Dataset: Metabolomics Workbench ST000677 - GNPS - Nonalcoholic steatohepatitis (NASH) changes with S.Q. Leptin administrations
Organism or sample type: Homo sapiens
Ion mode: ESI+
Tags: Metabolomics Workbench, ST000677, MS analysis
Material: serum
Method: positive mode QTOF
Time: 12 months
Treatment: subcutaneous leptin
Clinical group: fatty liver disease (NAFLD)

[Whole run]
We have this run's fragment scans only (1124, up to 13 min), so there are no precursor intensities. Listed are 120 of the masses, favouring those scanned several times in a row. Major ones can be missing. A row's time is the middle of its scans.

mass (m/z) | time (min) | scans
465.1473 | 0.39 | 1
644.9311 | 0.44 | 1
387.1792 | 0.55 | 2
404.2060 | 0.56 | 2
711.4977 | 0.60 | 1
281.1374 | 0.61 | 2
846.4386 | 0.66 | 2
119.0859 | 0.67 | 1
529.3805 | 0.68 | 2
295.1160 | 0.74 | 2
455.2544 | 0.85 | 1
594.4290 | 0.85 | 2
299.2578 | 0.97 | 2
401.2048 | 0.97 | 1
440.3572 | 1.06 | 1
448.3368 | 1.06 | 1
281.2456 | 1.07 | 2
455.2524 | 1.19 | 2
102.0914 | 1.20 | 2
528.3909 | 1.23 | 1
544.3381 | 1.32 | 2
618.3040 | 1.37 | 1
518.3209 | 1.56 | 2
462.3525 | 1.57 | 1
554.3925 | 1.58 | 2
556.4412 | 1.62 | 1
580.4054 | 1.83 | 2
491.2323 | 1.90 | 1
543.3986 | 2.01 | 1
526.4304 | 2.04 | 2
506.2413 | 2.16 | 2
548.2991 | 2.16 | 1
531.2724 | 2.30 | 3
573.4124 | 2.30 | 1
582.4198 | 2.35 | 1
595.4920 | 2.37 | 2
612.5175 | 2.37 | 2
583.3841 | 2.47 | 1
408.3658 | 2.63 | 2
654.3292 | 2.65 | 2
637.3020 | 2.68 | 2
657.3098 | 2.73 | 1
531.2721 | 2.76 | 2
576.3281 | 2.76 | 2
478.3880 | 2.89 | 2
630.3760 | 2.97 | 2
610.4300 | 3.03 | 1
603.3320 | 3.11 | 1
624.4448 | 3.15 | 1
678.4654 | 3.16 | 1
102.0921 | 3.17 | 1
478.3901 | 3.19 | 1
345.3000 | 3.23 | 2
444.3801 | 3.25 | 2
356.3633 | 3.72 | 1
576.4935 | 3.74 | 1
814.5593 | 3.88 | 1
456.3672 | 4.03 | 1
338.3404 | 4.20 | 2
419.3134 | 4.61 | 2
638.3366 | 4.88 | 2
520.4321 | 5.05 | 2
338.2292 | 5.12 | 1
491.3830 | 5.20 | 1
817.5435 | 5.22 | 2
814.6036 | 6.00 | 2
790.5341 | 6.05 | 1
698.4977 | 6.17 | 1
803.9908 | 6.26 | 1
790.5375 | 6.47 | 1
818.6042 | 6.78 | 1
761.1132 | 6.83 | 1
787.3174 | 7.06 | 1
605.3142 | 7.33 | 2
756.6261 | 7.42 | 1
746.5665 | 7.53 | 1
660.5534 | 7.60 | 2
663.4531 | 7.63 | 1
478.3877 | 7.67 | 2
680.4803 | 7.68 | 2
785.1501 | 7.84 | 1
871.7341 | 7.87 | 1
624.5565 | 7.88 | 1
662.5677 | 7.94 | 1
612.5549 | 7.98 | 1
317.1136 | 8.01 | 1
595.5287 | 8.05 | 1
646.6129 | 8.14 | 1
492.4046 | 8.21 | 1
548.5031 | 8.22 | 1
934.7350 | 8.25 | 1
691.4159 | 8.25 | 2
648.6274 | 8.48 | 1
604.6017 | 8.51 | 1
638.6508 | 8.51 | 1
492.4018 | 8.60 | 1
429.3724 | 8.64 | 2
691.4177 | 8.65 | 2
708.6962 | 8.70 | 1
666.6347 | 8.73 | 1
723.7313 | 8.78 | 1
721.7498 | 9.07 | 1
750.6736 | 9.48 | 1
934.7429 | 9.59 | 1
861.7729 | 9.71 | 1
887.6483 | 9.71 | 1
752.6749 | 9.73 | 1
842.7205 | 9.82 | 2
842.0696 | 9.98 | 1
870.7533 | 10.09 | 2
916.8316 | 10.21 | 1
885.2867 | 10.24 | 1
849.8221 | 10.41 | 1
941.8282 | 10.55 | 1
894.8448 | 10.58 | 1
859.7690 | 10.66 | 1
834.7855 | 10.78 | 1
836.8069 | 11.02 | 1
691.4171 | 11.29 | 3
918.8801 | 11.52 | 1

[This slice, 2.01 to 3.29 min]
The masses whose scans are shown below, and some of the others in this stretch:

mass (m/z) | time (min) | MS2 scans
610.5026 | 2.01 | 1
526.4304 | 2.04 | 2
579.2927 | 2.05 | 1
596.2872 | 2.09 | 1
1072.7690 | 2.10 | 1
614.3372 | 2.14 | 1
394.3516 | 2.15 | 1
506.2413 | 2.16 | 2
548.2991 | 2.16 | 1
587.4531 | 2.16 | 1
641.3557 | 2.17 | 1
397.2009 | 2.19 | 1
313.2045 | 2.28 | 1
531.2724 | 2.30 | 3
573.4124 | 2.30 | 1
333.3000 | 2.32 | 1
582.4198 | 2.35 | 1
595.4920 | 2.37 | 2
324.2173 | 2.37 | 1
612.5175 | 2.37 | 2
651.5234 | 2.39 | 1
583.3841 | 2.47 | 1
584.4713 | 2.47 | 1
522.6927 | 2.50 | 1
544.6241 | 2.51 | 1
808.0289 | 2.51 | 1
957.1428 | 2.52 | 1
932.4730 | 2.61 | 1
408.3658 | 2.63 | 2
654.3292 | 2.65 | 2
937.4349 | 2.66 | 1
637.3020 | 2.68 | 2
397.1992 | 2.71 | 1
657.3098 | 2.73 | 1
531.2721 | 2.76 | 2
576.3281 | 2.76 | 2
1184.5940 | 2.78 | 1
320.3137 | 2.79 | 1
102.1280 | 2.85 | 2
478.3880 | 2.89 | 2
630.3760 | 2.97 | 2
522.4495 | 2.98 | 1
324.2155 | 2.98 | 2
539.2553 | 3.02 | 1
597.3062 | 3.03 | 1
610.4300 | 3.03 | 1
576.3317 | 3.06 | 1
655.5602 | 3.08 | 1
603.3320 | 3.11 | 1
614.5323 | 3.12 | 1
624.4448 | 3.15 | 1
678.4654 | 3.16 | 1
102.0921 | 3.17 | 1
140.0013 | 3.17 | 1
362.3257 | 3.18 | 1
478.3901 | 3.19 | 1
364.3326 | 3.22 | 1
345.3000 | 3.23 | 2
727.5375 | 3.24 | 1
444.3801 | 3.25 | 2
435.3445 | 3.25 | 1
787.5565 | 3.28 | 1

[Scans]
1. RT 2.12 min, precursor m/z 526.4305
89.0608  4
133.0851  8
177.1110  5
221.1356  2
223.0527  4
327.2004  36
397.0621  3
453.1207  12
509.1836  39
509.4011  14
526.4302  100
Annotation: Likely formula C27H56O8 ([M+NH4]+, ion C27H60NO8+).
Annotated peaks: 327.2004 C14H31O8+; 509.4011 C27H57O8+; 526.4302 C27H60NO8+ (precursor)
Candidates for C27H56O8 [M+NH4]+, with the chance of each: CCCCCCCCCCCCCOCCOCCOCCOCCOCCOCCOCCO, p=12%; CC(C)CCCCCCCCCCOCCOCCOCCOCCOCCOCCOCCO, p=7%; CCCCCCCCCCCC(C)OCCOCCOCCOCCOCCOCCOCCO (in silico), p=6%; other, p=75%

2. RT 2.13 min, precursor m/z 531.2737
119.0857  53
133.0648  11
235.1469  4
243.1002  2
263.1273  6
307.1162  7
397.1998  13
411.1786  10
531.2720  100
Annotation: Best ion formula, uncertain: C33H39O6+. Another ion of the same compound would help confirm this.
Annotated peaks: 119.0857 C9H11+; 133.0648 C9H9O+; 235.1469 C18H19+; 243.1002 C15H15O3+; 263.1273 C15H19O4+; 307.1162 C16H19O6+; 397.1998 C24H29O5+; 411.1786 C24H27O6+; 531.2720 C33H39O6+ (precursor)

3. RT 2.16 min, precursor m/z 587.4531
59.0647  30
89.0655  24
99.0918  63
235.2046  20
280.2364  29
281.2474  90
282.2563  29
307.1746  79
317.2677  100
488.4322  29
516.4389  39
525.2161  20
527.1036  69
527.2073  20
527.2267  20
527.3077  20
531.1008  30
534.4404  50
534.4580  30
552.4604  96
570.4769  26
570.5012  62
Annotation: Small ions: 99.0918 C5H11N2+.

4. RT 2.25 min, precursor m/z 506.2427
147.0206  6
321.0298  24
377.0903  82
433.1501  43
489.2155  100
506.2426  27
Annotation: Likely formula C23H38O7P2 ([M+NH4]+, ion C23H42NO7P2+).
Annotated peaks: 147.0206 C5H8O3P+; 321.0298 C11H15O7P2+; 377.0903 C15H23O7P2+; 489.2155 C23H39O7P2+; 506.2426 C23H42NO7P2+ (precursor)
Candidates for C23H38O7P2 [M+NH4]+, with the chance of each: CC(C)(C)c1cc(C(C)(C)C)c(OP2OCC3(CO2)COP(=O)(O)OC3)c(C(C)(C)C)c1 (in silico), p=18%; other, p=82%

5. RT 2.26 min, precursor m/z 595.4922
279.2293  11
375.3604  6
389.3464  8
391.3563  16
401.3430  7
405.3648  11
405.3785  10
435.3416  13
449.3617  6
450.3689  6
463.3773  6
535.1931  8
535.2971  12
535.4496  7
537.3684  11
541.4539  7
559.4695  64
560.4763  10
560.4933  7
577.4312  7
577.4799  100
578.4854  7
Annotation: Best ion formula, uncertain: C36H67O6+. This spectrum alone may not be enough to confirm it.
Annotated peaks: 375.3604 C26H47O+; 391.3563 C26H47O2+; 449.3617 C28H49O4+; 463.3773 C29H51O4+; 559.4695 C36H63O4+; 560.4763 C36H64O4+•; 577.4799 C36H65O5+
Candidates for C36H66O6 [M+H]+, with the chance of each: CCCCCCC(O)CC=CCCCCCCC(C(=O)O)C(=CCC(O)CCCCCC)CCCCCCCC(=O)O, p=8%; CCCCCCC(O)CC=CCCCCCCC(C(=O)O)C(=CCCCCCCCCO)CCCCCCCC(=O)O, p=4%; other, p=88%

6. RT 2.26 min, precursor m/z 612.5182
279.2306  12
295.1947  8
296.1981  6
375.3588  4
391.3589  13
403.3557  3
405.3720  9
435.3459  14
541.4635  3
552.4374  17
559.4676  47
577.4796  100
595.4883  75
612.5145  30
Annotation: Likely formula C36H66O6 ([M+NH4]+, ion C36H70NO6+).

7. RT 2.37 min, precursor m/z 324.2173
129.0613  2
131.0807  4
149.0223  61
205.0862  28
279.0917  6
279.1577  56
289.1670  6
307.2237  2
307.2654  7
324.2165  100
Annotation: Composition C18H30NO4+; not identified further. This scan alone may not settle the call.
Annotated peaks: 149.0223 C8H5O3+; 279.1577 C16H23O4+; 324.2165 C18H30NO4+ (precursor)

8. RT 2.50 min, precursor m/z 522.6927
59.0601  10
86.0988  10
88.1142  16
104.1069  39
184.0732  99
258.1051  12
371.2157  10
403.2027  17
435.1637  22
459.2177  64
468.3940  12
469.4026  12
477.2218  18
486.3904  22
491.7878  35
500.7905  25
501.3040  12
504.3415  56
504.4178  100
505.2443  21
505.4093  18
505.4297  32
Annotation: Small ions: 104.1069 C5H14NO+, 59.0601 C2H7N2+. Often a marker: 104.1069 (choline); isomers are possible.

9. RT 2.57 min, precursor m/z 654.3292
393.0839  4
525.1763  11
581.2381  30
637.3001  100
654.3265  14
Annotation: Best ion formula, uncertain: C33H54NO8P2+. This spectrum alone may not be enough to confirm it.

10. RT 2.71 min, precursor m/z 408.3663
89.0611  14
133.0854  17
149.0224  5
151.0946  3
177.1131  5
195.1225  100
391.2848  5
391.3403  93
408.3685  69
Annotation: [M+NH4]+ of C22H46O5; a weak lead is 2-[2-[2-(2-tetradecoxyethoxy)ethoxy]ethoxy]ethanol, CCCCCCCCCCCCCCOCCOCCOCCOCCO or something close to it. Class: Organooxygen compounds.
Annotated peaks: 195.1225 C8H19O5+; 391.3403 C22H47O5+; 408.3685 C22H50NO5+ (precursor)

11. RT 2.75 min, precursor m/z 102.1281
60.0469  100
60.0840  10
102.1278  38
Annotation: Best ion formula, uncertain: C6H16N+. Some main peaks are unassigned, so the spectrum may be mixed.

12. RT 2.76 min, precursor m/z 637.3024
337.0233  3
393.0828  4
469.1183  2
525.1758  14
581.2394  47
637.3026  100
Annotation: Best ion formula, uncertain: C33H51O8P2+. Another ion of the same compound would help confirm this.
Annotated peaks: 337.0233 C11H15O8P2+; 469.1183 C21H27O8P2+; 581.2394 C29H43O8P2+; 637.3026 C33H51O8P2+ (precursor)

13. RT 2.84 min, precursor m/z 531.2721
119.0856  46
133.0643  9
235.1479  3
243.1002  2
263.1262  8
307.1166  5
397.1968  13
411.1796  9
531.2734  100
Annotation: Small ions: 119.0856 C9H11+. Ranked ion formulas (unconfirmed): C33H39O6+ 0.39; C26H44O9P+ 0.22.

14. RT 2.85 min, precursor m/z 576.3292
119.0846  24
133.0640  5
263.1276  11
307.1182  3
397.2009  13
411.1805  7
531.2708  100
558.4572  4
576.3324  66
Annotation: Precursor loses C2H7N to 531.2708. Small ions: 119.0846 C9H11+.

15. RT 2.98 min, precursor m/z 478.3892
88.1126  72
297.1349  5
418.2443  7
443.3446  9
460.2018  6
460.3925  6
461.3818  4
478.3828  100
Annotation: Small ions: 88.1126 C5H14N+. Ranked ion formulas (unconfirmed): C29H52NO4+ 0.28.

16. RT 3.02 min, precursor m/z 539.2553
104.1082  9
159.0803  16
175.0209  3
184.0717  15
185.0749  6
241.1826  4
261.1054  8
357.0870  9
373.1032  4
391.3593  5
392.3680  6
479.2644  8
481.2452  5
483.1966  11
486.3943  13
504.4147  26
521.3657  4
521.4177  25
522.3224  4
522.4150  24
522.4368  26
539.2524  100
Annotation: Unknown.

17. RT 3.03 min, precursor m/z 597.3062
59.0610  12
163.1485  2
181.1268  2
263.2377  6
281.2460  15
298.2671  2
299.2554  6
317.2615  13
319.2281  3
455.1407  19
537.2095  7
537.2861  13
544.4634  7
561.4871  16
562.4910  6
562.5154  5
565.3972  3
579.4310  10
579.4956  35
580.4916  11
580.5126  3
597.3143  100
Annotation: Precursor loses C2H4O2 to 537.2861. Small ions: 163.1485 C12H19+, 59.0610 C2H7N2+.

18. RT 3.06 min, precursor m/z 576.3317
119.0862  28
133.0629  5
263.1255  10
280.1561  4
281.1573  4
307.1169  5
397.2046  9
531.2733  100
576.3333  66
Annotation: Precursor loses C2H7N to 531.2733. Small ions: 119.0862 C9H11+.

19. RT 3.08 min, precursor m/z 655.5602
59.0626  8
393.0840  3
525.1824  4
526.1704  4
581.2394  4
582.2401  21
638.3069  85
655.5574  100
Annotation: Composition C38H75N2O6+; not identified further. Another ion of the same compound would help confirm this.

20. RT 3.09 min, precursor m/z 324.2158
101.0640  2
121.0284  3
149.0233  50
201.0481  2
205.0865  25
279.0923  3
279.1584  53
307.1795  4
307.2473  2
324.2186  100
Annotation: Composition C18H30NO4+; not identified further. This scan alone may not settle the call.
Annotated peaks: 121.0284 C7H5O2+; 149.0233 C8H5O3+; 279.1584 C16H23O4+; 324.2186 C18H30NO4+ (precursor)

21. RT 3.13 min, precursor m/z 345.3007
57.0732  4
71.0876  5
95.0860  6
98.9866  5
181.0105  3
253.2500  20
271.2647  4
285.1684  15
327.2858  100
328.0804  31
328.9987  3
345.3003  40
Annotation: Best ion formula, uncertain: C20H41O4+. This scan alone may not settle the call.

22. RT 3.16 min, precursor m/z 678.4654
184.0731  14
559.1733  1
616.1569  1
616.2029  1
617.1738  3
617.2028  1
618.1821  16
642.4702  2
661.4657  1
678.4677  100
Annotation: Best ion formula, uncertain: C35H69NO9P+.

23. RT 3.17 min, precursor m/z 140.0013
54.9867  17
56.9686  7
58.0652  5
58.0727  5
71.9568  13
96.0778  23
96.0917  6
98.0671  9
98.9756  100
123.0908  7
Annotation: Likely inorganic or metal-containing ion.

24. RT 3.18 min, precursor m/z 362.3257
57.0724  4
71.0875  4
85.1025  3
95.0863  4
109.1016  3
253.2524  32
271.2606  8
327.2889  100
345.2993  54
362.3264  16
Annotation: Probably MG 17:0, C20H40O4, as [M+NH4]+.
Annotated peaks: 95.0863 C7H11+; 253.2524 C17H33O+; 327.2889 C20H39O3+; 345.2993 C20H41O4+; 362.3264 C20H44NO4+ (precursor)

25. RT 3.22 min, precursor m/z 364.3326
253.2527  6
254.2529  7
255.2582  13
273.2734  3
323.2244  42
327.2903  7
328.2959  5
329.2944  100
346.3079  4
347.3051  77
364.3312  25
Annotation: Best ion formula, uncertain: C20H44NO4+. What was isolated is the M+2 isotope of that ion.

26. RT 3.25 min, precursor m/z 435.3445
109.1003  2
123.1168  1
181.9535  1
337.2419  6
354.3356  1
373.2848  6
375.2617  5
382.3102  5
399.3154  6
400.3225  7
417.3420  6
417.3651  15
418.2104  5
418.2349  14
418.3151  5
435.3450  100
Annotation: Small ions: 123.1168 C9H15+, 109.1003 C8H13+.

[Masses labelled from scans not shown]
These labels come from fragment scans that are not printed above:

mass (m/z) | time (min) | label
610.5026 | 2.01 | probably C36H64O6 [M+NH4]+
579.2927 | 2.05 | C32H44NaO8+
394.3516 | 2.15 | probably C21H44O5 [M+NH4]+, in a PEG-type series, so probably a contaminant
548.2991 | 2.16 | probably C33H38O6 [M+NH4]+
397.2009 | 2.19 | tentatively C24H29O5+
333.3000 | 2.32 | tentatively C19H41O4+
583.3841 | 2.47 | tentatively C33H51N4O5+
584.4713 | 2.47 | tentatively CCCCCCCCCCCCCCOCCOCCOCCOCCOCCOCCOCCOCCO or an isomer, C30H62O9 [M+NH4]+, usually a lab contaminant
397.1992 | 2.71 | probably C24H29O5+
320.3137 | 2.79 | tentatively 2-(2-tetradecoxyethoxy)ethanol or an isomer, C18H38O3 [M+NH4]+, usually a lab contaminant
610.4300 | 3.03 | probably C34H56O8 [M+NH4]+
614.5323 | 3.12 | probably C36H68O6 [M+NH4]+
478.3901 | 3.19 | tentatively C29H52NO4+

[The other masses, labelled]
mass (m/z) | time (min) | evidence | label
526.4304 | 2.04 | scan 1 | probably C27H56O8 [M+NH4]+, in a PEG-type series, so probably a contaminant
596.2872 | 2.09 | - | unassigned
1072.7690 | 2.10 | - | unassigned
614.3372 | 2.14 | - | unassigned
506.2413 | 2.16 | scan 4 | probably C23H38O7P2 [M+NH4]+
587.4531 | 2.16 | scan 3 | unassigned
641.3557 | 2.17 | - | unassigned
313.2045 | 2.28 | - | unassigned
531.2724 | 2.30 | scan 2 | tentatively C33H39O6+
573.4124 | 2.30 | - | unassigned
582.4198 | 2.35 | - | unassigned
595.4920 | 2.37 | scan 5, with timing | probably [M+H]+ of the molecule that gives 612.5175 (C36H66O6)
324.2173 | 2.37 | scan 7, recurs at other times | probably C18H30NO4+ (perhaps background, or a peak's tail)
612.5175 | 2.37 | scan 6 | probably C36H66O6 [M+NH4]+
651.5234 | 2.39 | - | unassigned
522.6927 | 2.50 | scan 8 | unassigned
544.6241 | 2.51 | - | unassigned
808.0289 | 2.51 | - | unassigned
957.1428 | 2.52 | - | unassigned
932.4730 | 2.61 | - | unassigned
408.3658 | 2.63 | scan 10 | tentatively 2-[2-[2-(2-tetradecoxyethoxy)ethoxy]ethoxy]ethanol or an isomer, C22H46O5 [M+NH4]+, usually a lab contaminant
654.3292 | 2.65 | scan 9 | tentatively C33H54NO8P2+
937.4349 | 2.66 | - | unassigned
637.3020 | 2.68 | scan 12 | tentatively C33H51O8P2+
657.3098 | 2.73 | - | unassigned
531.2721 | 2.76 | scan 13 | unassigned
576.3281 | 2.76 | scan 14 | unassigned
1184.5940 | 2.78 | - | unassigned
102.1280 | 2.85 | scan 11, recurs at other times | tentatively C6H16N+ (the spectrum may be mixed) (perhaps background, or a peak's tail)
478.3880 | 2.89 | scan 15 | unassigned
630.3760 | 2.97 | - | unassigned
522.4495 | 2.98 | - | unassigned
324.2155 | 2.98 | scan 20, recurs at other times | probably C18H30NO4+ (perhaps background, or a peak's tail)
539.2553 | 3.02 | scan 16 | unassigned
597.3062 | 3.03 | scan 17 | unassigned
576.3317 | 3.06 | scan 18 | unassigned
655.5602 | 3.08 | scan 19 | probably C38H75N2O6+
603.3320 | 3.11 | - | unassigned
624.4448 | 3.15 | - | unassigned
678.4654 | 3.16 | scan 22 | tentatively C35H69NO9P+
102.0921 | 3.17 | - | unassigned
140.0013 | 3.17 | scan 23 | probably an inorganic or metal-containing ion
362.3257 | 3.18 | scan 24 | likely MG 17:0, C20H40O4 [M+NH4]+
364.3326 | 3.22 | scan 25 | perhaps an isotope peak of C20H44NO4+
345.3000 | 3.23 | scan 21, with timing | probably [M+H]+ of the molecule that gives 362.3257 (likely MG 17:0)
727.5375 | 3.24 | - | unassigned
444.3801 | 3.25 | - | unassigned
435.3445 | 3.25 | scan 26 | unassigned
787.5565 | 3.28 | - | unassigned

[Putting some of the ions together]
- At 2.37 min, 2 masses probably come from one molecule, C36H66O6: 612.5175 [M+NH4]+ and 595.4920 [M+H]+.
- At 3.18 min, 2 masses probably come from one molecule, likely MG 17:0 (C20H40O4): 362.3257 [M+NH4]+ and 345.3000 [M+H]+.